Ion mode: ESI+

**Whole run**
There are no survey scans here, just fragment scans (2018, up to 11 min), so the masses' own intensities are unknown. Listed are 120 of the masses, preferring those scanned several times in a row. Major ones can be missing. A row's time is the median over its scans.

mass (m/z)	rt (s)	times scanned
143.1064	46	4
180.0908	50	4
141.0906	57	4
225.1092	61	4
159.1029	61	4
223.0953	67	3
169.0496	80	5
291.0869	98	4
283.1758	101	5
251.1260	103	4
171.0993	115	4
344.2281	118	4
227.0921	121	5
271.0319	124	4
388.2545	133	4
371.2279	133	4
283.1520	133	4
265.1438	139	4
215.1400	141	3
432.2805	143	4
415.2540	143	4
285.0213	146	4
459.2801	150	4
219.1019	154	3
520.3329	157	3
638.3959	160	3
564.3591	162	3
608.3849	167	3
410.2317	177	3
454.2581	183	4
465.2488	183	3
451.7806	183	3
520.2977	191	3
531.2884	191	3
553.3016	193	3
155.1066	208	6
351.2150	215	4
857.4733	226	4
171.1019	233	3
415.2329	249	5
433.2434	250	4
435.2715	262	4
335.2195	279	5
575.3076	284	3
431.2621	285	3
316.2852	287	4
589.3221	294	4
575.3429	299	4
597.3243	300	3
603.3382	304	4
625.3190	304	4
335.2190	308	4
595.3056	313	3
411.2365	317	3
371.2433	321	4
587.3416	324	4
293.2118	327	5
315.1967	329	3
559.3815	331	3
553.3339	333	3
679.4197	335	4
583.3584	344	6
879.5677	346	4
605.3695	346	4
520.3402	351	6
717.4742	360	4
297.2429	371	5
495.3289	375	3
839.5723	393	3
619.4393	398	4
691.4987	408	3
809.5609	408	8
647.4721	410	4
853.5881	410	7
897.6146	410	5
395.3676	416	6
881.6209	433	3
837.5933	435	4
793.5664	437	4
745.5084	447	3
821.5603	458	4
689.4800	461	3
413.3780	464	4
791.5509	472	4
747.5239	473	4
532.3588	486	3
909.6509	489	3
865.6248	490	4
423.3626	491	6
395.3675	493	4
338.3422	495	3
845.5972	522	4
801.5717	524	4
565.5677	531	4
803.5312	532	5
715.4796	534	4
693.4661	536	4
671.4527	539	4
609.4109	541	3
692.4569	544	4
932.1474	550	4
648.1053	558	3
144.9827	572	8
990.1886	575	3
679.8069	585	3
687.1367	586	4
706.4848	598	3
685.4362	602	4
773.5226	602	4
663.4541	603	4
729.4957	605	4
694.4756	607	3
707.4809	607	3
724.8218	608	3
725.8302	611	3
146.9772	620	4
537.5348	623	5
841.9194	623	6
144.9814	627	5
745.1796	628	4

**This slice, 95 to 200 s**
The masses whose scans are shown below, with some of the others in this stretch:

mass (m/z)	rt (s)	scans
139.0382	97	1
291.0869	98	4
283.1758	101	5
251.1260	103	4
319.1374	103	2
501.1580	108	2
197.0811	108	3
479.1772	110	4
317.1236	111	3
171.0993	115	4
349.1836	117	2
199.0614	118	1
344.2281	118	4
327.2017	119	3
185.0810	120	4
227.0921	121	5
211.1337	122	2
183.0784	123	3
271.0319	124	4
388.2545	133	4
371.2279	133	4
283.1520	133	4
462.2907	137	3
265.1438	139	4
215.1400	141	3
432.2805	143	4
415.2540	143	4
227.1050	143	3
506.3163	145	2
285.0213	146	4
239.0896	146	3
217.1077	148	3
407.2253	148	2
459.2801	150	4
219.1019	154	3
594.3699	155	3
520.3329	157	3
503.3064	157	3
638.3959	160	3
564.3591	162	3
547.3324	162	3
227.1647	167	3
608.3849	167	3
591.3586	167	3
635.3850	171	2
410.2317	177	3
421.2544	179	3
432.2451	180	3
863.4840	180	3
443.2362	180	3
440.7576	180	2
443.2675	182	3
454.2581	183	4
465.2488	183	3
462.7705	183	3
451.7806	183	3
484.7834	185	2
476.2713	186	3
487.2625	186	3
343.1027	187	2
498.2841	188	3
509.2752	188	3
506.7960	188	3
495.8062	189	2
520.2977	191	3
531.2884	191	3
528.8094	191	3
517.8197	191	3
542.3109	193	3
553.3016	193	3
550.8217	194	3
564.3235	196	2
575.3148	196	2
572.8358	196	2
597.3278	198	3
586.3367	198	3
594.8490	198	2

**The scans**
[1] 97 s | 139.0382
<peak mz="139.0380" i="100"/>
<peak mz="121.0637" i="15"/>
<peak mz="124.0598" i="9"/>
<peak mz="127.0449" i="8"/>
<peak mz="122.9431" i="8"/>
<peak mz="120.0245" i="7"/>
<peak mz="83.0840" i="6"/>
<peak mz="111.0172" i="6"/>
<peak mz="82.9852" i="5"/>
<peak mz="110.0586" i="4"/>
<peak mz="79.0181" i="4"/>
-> Tentative composition C7H7O3+. A better scan would help confirm this.

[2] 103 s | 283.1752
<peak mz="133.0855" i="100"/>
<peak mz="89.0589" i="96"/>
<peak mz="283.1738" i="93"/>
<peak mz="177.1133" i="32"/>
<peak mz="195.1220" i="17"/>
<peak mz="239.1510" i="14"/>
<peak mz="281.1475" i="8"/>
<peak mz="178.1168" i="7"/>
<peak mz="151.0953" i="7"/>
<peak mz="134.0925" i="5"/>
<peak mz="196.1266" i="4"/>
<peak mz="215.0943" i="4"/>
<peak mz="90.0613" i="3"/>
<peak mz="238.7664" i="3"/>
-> Tentatively Hexaethylene glycol, OCCOCCOCCOCCOCCOCCO (C12H26O7, [M+H]+). A better scan would help confirm this. (p = 0.54).
Peaks:
  89.0589: C4H9O2+
  133.0855: C6H13O3+
  195.1220: C8H19O5+ (C4H8O2 lost)
  283.1738: C12H27O7+ precursor
Possible structures for C12H26O7 [M+H]+ (probability):
  Hexaethylene glycol, OCCOCCOCCOCCOCCOCCO, p=54%
  other, p=46%

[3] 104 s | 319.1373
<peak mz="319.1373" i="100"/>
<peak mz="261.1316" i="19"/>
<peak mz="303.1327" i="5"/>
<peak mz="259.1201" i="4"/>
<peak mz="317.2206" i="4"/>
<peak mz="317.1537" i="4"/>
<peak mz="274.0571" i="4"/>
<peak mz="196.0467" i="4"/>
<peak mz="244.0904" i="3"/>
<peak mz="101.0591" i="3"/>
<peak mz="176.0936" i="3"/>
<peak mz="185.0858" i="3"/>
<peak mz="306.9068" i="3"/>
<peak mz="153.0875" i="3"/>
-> Tentative composition C12H24NaO8+. A better scan would help confirm this.

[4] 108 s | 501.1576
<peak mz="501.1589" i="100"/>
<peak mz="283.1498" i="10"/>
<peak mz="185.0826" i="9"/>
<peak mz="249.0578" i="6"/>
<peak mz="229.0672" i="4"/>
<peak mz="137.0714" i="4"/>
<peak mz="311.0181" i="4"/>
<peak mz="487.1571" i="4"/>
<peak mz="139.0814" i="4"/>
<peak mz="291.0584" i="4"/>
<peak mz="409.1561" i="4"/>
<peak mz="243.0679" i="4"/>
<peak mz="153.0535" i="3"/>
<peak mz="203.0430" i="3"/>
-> Tentative composition C20H30NaO13+. A better scan would help confirm this.

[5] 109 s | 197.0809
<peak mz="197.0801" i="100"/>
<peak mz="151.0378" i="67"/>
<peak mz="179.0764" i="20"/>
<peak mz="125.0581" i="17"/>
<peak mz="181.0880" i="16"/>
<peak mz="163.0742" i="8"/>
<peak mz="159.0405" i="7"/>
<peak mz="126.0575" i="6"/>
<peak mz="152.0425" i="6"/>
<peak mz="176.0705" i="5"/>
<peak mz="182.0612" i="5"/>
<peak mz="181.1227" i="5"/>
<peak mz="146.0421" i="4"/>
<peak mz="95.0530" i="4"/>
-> C10H13O4+; most likely C10H12O4 as [M+H]+. No structure assigned.

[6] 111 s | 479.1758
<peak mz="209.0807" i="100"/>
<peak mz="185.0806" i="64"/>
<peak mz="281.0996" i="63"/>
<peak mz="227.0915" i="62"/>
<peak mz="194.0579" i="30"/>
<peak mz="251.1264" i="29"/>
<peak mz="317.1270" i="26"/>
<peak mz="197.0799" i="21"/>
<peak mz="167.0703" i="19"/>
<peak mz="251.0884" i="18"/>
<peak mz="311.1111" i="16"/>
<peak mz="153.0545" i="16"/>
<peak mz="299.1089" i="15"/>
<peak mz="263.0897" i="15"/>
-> [M+H]+ of C20H30O13; probably Kelampayoside A, COc1cc(OC2OC(COC3OCC(O)(CO)C3O)C(O)C(O)C2O)cc(OC)c1OC or a near isomer. (p = 0.86). Likely class: Organooxygen compounds.
Peaks:
  153.0545: C8H9O3+
  167.0703: C9H11O3+
  185.0806: C9H13O4+
  194.0579: C10H10O4+•
  197.0799: C10H13O4+
  209.0807: C11H13O4+
  227.0915: C11H15O5+
  251.1264: C14H19O4+
  311.1111: C15H19O7+
Possible structures for C20H30O13 [M+H]+ (probability):
  Kelampayoside A, COc1cc(OC2OC(COC3OCC(O)(CO)C3O)C(O)C(O)C2O)cc(OC)c1OC, p=24%
  COc1cc(OC2OC(COC3OCC(O)C(O)C3O)C(O)C(O)C2O)cc(OC)c1OC, p=3%
  other, p=73%

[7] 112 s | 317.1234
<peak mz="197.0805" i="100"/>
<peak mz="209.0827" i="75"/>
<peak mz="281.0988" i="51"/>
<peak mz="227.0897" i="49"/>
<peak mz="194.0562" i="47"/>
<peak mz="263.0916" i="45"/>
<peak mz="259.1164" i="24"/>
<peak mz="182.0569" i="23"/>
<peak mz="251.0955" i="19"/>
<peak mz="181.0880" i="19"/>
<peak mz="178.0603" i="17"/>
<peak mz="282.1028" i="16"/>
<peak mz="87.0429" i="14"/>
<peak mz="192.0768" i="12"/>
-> The ion is C14H21O8+. A better scan would help confirm this.

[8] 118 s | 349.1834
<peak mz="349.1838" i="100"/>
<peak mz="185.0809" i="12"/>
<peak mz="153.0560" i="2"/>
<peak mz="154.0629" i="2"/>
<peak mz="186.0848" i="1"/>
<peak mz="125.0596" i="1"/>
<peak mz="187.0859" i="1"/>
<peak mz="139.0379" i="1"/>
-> Tentatively heptaethylene glycol, OCCOCCOCCOCCOCCOCCOCCO (C14H30O8, [M+Na]+). Another ion of the same compound would help confirm this. (p = 0.52).
Peaks:
  125.0596: C7H9O2+
  154.0629: C8H10O3+•
  185.0809: C9H13O4+
  349.1838: C14H30NaO8+ precursor

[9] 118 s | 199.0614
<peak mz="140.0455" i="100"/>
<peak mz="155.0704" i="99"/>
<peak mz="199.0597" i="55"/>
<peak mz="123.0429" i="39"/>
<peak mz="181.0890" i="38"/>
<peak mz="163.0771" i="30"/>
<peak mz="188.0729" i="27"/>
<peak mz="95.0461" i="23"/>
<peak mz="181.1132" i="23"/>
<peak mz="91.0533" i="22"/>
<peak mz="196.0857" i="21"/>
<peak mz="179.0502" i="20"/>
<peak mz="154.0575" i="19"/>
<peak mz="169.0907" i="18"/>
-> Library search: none. No confident formula. Mass differences fit CO2 to 155.0704. Low-mass fragments fit 155.0704 C8H11O3+.

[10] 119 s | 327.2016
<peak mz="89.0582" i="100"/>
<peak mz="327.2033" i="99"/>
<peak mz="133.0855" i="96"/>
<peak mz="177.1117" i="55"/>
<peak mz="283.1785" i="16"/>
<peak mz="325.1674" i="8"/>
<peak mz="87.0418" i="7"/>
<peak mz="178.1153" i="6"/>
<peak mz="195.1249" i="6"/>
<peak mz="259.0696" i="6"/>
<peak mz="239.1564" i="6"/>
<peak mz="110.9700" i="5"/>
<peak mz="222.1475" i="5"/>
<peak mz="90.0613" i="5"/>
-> Comes out with scan 8, and together they fit one molecule, C14H30O8, as [M+Na]+ there and [M+H]+ here. Without that clue: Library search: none. Tentative formulas, best first: C15H27N4O4+, score 0.40.

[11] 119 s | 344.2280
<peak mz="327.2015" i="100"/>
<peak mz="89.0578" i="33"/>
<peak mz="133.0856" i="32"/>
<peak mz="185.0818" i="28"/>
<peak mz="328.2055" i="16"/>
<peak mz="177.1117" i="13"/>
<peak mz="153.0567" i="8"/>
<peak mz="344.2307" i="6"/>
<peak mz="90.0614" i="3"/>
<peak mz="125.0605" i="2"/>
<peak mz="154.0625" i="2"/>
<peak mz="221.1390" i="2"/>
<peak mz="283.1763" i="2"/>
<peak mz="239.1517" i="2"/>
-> Elutes with scan 8, and together they fit one molecule, C14H30O8, as [M+Na]+ there and [M+NH4]+ here. Tentatively heptaethylene glycol, OCCOCCOCCOCCOCCOCCOCCO (C14H30O8, [M+NH4]+). A better scan would help confirm this. (p = 0.54).
Peaks:
  133.0856: C6H13O3+
  177.1117: C8H17O4+
  327.2015: C14H31O8+ (NH3 lost)
  344.2307: C14H34NO8+ precursor
Possible structures for C14H30O8 [M+NH4]+ (probability):
  heptaethylene glycol, OCCOCCOCCOCCOCCOCCOCCO, p=54%
  other, p=46%

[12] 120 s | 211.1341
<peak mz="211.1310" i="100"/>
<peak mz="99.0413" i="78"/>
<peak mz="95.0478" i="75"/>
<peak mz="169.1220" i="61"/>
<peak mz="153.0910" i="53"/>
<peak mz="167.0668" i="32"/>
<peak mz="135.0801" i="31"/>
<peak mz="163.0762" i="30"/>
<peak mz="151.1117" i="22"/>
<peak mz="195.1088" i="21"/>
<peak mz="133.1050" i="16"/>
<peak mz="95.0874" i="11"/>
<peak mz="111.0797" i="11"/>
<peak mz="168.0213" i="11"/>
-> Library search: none. No confident formula. Low-mass fragments fit 151.1117 C10H15O+.

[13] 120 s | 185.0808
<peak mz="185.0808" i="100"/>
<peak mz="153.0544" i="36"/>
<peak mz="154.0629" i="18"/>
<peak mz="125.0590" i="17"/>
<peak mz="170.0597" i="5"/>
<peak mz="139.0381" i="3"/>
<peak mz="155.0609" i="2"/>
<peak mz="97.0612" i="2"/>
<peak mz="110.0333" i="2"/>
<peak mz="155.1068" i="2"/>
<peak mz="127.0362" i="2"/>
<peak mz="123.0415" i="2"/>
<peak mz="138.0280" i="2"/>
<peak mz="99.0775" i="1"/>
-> [M+H]+ of C9H12O4; probably 3,4,5-Trimethoxyphenol, COc1cc(O)cc(OC)c1OC or a near isomer. (p = 0.74). Likely class: Phenols. A better scan would help confirm this.
Peaks:
  125.0590: C7H9O2+ (C2H4O2 lost)
  139.0381: C7H7O3+ (C2H6O lost)
  153.0544: C8H9O3+ (CH4O lost)
  154.0629: C8H10O3+•
Possible structures for C9H12O4 [M+H]+ (probability):
  3,4,5-Trimethoxyphenol, COc1cc(O)cc(OC)c1OC, p=31%
  2,4,5-trimethoxyphenol, COc1cc(OC)c(OC)cc1O, p=14%
  2,3,5-trimethoxyphenol, COc1cc(O)c(OC)c(OC)c1, p=4%
  2,4,6-Trimethoxyphenol, COc1cc(OC)c(O)c(OC)c1, p=4%
  other, p=47%

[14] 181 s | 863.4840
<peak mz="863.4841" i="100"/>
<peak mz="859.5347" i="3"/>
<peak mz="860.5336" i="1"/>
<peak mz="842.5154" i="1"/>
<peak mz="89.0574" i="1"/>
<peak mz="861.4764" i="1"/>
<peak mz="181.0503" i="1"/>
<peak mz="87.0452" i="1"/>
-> Tentative composition C37H76NaO20+. Another ion of the same compound would help confirm this.

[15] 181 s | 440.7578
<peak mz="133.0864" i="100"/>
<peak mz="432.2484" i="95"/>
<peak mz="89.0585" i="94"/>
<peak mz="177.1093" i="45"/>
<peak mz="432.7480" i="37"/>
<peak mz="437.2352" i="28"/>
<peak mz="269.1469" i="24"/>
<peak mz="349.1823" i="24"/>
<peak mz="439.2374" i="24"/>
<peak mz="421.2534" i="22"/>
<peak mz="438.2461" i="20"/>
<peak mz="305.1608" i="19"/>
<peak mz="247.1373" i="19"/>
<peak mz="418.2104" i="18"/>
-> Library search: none. No confident formula. Low-mass fragments fit 133.0864 C6H13O3+.

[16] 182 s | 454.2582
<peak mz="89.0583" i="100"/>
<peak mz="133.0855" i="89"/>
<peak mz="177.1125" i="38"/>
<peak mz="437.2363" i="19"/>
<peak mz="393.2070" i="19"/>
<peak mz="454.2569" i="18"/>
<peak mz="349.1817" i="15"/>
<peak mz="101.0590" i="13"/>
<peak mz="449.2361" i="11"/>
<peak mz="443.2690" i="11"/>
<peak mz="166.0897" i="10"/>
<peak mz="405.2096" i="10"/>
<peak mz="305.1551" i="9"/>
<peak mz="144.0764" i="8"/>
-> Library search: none. No confident formula. Low-mass fragments fit 144.0764 C5H10N3O2+.

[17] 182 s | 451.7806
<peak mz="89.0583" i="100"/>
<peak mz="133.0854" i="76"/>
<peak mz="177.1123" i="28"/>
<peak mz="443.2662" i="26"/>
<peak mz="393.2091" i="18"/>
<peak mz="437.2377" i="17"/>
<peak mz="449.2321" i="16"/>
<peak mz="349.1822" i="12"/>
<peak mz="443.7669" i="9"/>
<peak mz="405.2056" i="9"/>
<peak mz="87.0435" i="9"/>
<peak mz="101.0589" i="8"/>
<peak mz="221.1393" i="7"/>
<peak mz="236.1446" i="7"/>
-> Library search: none. No confident formula. Low-mass fragments fit 87.0435 C4H7O2+.

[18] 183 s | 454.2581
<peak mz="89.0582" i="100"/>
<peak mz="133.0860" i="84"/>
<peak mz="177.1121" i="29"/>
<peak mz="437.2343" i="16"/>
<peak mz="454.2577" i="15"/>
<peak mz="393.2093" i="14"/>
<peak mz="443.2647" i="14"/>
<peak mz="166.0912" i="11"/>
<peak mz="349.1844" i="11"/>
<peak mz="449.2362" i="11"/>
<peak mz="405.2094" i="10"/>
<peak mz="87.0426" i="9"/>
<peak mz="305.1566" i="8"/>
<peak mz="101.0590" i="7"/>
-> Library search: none. No confident formula. Low-mass fragments fit 133.0860 C6H13O3+.

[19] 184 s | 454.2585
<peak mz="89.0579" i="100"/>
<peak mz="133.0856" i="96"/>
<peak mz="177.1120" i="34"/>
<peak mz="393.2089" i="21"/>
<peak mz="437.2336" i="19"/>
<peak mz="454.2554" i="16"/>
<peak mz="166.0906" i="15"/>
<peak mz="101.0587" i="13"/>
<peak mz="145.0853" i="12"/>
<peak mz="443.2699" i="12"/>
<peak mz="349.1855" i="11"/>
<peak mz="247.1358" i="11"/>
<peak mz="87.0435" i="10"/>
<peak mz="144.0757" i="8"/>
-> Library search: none. No confident formula. Low-mass fragments fit 133.0856 C6H13O3+, 87.0435 C4H7O2+.

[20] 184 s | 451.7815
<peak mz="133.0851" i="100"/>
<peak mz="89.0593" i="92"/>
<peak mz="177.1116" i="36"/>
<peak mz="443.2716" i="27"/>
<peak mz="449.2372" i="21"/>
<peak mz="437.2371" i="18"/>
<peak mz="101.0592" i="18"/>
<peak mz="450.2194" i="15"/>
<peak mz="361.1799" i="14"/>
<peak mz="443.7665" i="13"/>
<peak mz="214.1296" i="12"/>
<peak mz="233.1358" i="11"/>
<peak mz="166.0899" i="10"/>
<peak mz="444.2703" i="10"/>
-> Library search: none. No confident formula. Low-mass fragments fit 89.0593 C4H9O2+.

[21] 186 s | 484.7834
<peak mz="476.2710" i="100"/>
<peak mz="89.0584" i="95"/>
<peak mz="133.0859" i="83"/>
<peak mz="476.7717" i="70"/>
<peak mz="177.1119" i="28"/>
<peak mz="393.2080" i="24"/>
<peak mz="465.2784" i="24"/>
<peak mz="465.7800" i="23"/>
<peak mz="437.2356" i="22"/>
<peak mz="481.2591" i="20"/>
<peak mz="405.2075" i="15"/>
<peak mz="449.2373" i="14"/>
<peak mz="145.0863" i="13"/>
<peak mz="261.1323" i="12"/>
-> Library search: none. No confident formula. Low-mass fragments fit 145.0863 C7H13O3+, 133.0859 C6H13O3+.

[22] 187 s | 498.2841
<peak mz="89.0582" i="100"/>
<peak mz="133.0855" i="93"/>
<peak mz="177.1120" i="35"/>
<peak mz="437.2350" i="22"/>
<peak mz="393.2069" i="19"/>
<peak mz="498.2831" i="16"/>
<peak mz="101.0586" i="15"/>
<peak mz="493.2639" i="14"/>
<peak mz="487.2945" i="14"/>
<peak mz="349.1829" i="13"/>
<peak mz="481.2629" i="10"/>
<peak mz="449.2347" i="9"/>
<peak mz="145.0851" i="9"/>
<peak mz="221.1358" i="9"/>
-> Tentative composition C29H40NO6+. A better scan would help confirm this.

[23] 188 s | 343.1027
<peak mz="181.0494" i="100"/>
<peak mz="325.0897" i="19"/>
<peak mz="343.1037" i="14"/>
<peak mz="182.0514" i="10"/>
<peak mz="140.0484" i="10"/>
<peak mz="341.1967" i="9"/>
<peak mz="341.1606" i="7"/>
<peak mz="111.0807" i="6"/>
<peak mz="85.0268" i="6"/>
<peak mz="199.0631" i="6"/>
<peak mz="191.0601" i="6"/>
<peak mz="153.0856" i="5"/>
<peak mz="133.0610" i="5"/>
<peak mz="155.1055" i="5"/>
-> C15H19O9+; most likely C15H18O9 as [M+H]+. No structure assigned. (p = 0.81).
Peaks:
  111.0807: C7H11O+
  181.0494: C9H9O4+
  343.1037: C15H19O9+ precursor

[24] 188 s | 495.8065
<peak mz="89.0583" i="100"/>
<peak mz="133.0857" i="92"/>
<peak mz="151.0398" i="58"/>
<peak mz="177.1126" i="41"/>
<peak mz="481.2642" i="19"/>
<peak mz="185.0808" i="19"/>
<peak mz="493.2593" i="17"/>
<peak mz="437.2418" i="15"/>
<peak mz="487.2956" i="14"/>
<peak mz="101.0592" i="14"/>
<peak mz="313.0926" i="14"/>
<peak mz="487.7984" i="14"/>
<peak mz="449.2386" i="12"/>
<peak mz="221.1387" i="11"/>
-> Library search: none. No confident formula. Low-mass fragments fit 133.0857 C6H13O3+.

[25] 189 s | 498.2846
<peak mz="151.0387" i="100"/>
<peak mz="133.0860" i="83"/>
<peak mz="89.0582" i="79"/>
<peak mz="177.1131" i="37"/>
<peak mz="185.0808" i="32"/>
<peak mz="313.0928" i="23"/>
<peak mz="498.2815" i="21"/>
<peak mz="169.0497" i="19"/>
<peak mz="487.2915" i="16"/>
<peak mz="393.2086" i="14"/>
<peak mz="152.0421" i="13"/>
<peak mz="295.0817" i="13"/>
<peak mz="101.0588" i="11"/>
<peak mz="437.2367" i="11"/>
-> Tentative composition C29H40NO6+. A better scan would help confirm this. (p = 0.72).
Peaks:
  101.0588: C5H9O2+
  151.0387: C8H7O3+
  169.0497: C8H9O4+
  185.0808: C9H13O4+
  313.0928: C17H15NO5+•
  393.2086: C28H27NO+•
  498.2815: C29H40NO6+ precursor

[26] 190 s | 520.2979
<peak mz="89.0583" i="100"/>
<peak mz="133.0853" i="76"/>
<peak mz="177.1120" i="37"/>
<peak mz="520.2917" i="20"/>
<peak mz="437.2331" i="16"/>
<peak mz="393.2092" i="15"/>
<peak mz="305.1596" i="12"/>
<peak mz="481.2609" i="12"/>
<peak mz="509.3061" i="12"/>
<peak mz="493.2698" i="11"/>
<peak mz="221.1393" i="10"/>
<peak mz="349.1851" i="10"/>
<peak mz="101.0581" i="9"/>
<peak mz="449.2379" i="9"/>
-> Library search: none. No confident formula.

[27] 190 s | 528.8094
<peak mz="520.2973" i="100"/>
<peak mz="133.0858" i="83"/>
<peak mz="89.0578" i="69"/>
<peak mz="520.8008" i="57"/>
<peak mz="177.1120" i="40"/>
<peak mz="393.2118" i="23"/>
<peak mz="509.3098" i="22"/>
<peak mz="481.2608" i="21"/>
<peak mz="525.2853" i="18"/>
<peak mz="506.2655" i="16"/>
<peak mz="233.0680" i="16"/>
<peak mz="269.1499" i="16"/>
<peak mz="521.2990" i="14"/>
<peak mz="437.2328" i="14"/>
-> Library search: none. No confident formula. Low-mass fragments fit 133.0858 C6H13O3+.

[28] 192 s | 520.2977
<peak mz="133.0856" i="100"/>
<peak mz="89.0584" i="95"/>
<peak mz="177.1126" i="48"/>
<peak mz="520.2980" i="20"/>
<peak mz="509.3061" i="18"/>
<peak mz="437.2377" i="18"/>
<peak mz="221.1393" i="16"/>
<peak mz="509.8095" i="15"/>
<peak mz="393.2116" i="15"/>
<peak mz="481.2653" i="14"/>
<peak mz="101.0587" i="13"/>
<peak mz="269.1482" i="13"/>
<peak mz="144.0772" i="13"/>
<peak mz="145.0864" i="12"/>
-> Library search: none. No confident formula. Low-mass fragments fit 145.0864 C7H13O3+, 133.0856 C6H13O3+.

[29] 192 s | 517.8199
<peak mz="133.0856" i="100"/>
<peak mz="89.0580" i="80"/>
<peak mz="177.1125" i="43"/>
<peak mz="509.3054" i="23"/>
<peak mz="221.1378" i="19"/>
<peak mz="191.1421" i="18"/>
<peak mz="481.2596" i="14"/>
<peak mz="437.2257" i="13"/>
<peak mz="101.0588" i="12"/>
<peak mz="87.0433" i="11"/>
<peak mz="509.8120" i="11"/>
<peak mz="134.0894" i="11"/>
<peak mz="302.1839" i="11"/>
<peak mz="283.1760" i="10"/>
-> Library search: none. No confident formula. Low-mass fragments fit 133.0856 C6H13O3+, 87.0433 C4H7O2+.

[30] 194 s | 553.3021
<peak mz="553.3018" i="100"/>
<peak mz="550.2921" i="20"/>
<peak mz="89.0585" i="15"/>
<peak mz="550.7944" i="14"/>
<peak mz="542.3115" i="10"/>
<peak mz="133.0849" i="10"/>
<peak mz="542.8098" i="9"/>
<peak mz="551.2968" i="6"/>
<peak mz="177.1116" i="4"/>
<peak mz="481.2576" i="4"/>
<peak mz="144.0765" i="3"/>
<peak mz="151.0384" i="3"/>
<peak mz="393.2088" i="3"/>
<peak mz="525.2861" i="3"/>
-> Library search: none. No confident formula. Low-mass fragments fit 144.0765 C5H10N3O2+.

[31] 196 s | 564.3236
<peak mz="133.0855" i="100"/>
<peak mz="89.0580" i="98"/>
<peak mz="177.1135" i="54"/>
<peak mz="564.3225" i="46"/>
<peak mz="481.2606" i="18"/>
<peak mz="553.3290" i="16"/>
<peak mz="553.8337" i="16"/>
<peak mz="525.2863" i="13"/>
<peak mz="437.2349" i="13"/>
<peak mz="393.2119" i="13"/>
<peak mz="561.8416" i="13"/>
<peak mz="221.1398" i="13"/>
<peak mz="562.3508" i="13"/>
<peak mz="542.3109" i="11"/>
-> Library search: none. No confident formula.

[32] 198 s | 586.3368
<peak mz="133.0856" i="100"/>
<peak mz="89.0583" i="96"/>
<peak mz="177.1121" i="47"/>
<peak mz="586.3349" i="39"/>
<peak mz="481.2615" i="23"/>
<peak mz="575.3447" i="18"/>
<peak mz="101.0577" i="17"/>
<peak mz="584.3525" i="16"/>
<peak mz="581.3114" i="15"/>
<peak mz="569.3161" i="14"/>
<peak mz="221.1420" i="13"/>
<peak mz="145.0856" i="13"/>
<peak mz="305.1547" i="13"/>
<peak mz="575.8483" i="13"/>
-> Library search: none. No confident formula. Low-mass fragments fit 145.0856 C7H13O3+.

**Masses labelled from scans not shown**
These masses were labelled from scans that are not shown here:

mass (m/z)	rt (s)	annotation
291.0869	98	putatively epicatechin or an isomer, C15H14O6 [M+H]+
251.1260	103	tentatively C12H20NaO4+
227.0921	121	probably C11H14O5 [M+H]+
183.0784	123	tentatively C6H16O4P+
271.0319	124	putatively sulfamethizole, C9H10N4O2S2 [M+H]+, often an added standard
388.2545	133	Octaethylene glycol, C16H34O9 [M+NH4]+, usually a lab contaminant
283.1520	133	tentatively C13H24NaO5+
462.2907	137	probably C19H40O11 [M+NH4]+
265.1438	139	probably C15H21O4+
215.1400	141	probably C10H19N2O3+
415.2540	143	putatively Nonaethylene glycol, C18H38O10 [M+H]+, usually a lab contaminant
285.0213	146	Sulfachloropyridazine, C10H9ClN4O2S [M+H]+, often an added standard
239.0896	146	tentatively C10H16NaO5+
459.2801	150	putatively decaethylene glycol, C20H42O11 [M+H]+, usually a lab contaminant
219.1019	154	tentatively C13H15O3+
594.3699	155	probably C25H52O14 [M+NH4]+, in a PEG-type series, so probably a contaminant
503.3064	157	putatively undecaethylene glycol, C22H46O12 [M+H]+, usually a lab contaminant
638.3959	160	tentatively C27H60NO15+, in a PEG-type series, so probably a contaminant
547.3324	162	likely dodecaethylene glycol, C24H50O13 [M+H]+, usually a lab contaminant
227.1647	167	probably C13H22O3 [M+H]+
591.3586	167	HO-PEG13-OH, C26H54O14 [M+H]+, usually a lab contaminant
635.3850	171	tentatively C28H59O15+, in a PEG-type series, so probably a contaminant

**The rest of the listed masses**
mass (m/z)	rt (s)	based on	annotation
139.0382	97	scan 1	tentatively C7H7O3+
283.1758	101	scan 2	tentatively Hexaethylene glycol, C12H26O7 [M+H]+, usually a lab contaminant
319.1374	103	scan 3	tentatively C12H24NaO8+
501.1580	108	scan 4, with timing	probably [M+Na]+ of the molecule that gives 479.1772 (likely Kelampayoside A or an isomer)
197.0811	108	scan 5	probably C10H12O4 [M+H]+
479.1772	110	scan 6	likely Kelampayoside A or an isomer, C20H30O13 [M+H]+
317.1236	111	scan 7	probably C14H21O8+
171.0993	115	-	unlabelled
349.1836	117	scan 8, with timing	probably [M+Na]+ of the molecule that gives 344.2281 (tentatively heptaethylene glycol), usually a lab contaminant
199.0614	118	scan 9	unlabelled
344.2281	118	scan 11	tentatively heptaethylene glycol, C14H30O8 [M+NH4]+, usually a lab contaminant
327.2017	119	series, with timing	probably [M+H]+ of the molecule that gives 344.2281 (tentatively heptaethylene glycol), usually a lab contaminant
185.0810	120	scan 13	likely 3,4,5-Trimethoxyphenol or an isomer, C9H12O4 [M+H]+
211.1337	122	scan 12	unlabelled
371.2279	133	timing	probably [M+H]+ of the molecule that gives 388.2545 (Octaethylene glycol), usually a lab contaminant
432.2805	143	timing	probably [M+NH4]+ of the molecule that gives 415.2540 (putatively Nonaethylene glycol), usually a lab contaminant
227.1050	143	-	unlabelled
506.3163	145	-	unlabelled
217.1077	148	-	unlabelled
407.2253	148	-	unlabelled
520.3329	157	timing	probably [M+NH4]+ of the molecule that gives 503.3064 (putatively undecaethylene glycol), usually a lab contaminant
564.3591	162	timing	probably [M+NH4]+ of the molecule that gives 547.3324 (likely dodecaethylene glycol), usually a lab contaminant
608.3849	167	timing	probably [M+NH4]+ of the molecule that gives 591.3586 (HO-PEG13-OH), usually a lab contaminant
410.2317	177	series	probably a PEG-type polymer or detergent, in a series with steps of C2H4O
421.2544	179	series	probably a PEG-type polymer or detergent, in a series with steps of C2H4O
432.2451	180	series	probably a PEG-type polymer or detergent, in a series with steps of C2H4O
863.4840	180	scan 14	tentatively C37H76NaO20+
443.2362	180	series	probably a PEG-type polymer or detergent, in a series with steps of C2H4O
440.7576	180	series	probably a PEG-type polymer or detergent, in a series with steps of C2H4O
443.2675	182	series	probably a PEG-type polymer or detergent, in a series with steps of C2H4O
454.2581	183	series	probably a PEG-type polymer or detergent, in a series with steps of C2H4O
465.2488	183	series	probably a PEG-type polymer or detergent, in a series with steps of C2H4O
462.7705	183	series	probably a PEG-type polymer or detergent, in a series with steps of C2H4O
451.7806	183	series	probably a PEG-type polymer or detergent, in a series with steps of C2H4O
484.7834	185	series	probably a PEG-type polymer or detergent, in a series with steps of C2H4O
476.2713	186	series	probably a PEG-type polymer or detergent, in a series with steps of C2H4O
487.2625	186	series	probably a PEG-type polymer or detergent, in a series with steps of C2H4O
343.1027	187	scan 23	probably C15H18O9 [M+H]+
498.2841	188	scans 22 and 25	tentatively C29H40NO6+, in a PEG-type series, so probably a contaminant
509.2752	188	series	probably a PEG-type polymer or detergent, in a series with steps of C2H4O
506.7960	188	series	probably a PEG-type polymer or detergent, in a series with steps of C2H4O
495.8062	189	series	probably a PEG-type polymer or detergent, in a series with steps of C2H4O
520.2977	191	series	probably a PEG-type polymer or detergent, in a series with steps of C2H4O
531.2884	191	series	probably a PEG-type polymer or detergent, in a series with steps of C2H4O
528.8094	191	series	probably a PEG-type polymer or detergent, in a series with steps of C2H4O
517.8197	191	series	probably a PEG-type polymer or detergent, in a series with steps of C2H4O
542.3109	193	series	probably a PEG-type polymer or detergent, in a series with steps of C2H4O
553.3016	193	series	probably a PEG-type polymer or detergent, in a series with steps of C2H4O
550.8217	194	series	probably a PEG-type polymer or detergent, in a series with steps of C2H4O
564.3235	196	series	probably a PEG-type polymer or detergent, in a series with steps of C2H4O
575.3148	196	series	probably a PEG-type polymer or detergent, in a series with steps of C2H4O
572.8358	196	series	probably a PEG-type polymer or detergent, in a series with steps of C2H4O
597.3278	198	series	probably a PEG-type polymer or detergent, in a series with steps of C2H4O
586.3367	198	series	probably a PEG-type polymer or detergent, in a series with steps of C2H4O
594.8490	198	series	probably a PEG-type polymer or detergent, in a series with steps of C2H4O

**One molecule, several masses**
- At 110 s, 2 masses probably come from one molecule, likely Kelampayoside A or an isomer (C20H30O13): 479.1772 [M+H]+ and 501.1580 [M+Na]+.
- At 118 s, 3 masses probably come from one molecule, tentatively heptaethylene glycol (C14H30O8), usually a lab contaminant: 344.2281 [M+NH4]+, 327.2017 [M+H]+ and 349.1836 [M+Na]+.
- At 133 s, 2 masses probably come from one molecule, Octaethylene glycol (C16H34O9), usually a lab contaminant: 388.2545 [M+NH4]+ and 371.2279 [M+H]+.
- At 143 s, 2 masses probably come from one molecule, putatively Nonaethylene glycol (C18H38O10), usually a lab contaminant: 415.2540 [M+H]+ and 432.2805 [M+NH4]+.
- At 157 s, 2 masses probably come from one molecule, putatively undecaethylene glycol (C22H46O12), usually a lab contaminant: 503.3064 [M+H]+ and 520.3329 [M+NH4]+.
- At 162 s, 2 masses probably come from one molecule, likely dodecaethylene glycol (C24H50O13), usually a lab contaminant: 547.3324 [M+H]+ and 564.3591 [M+NH4]+.
- At 167 s, 2 masses probably come from one molecule, HO-PEG13-OH (C26H54O14), usually a lab contaminant: 591.3586 [M+H]+ and 608.3849 [M+NH4]+.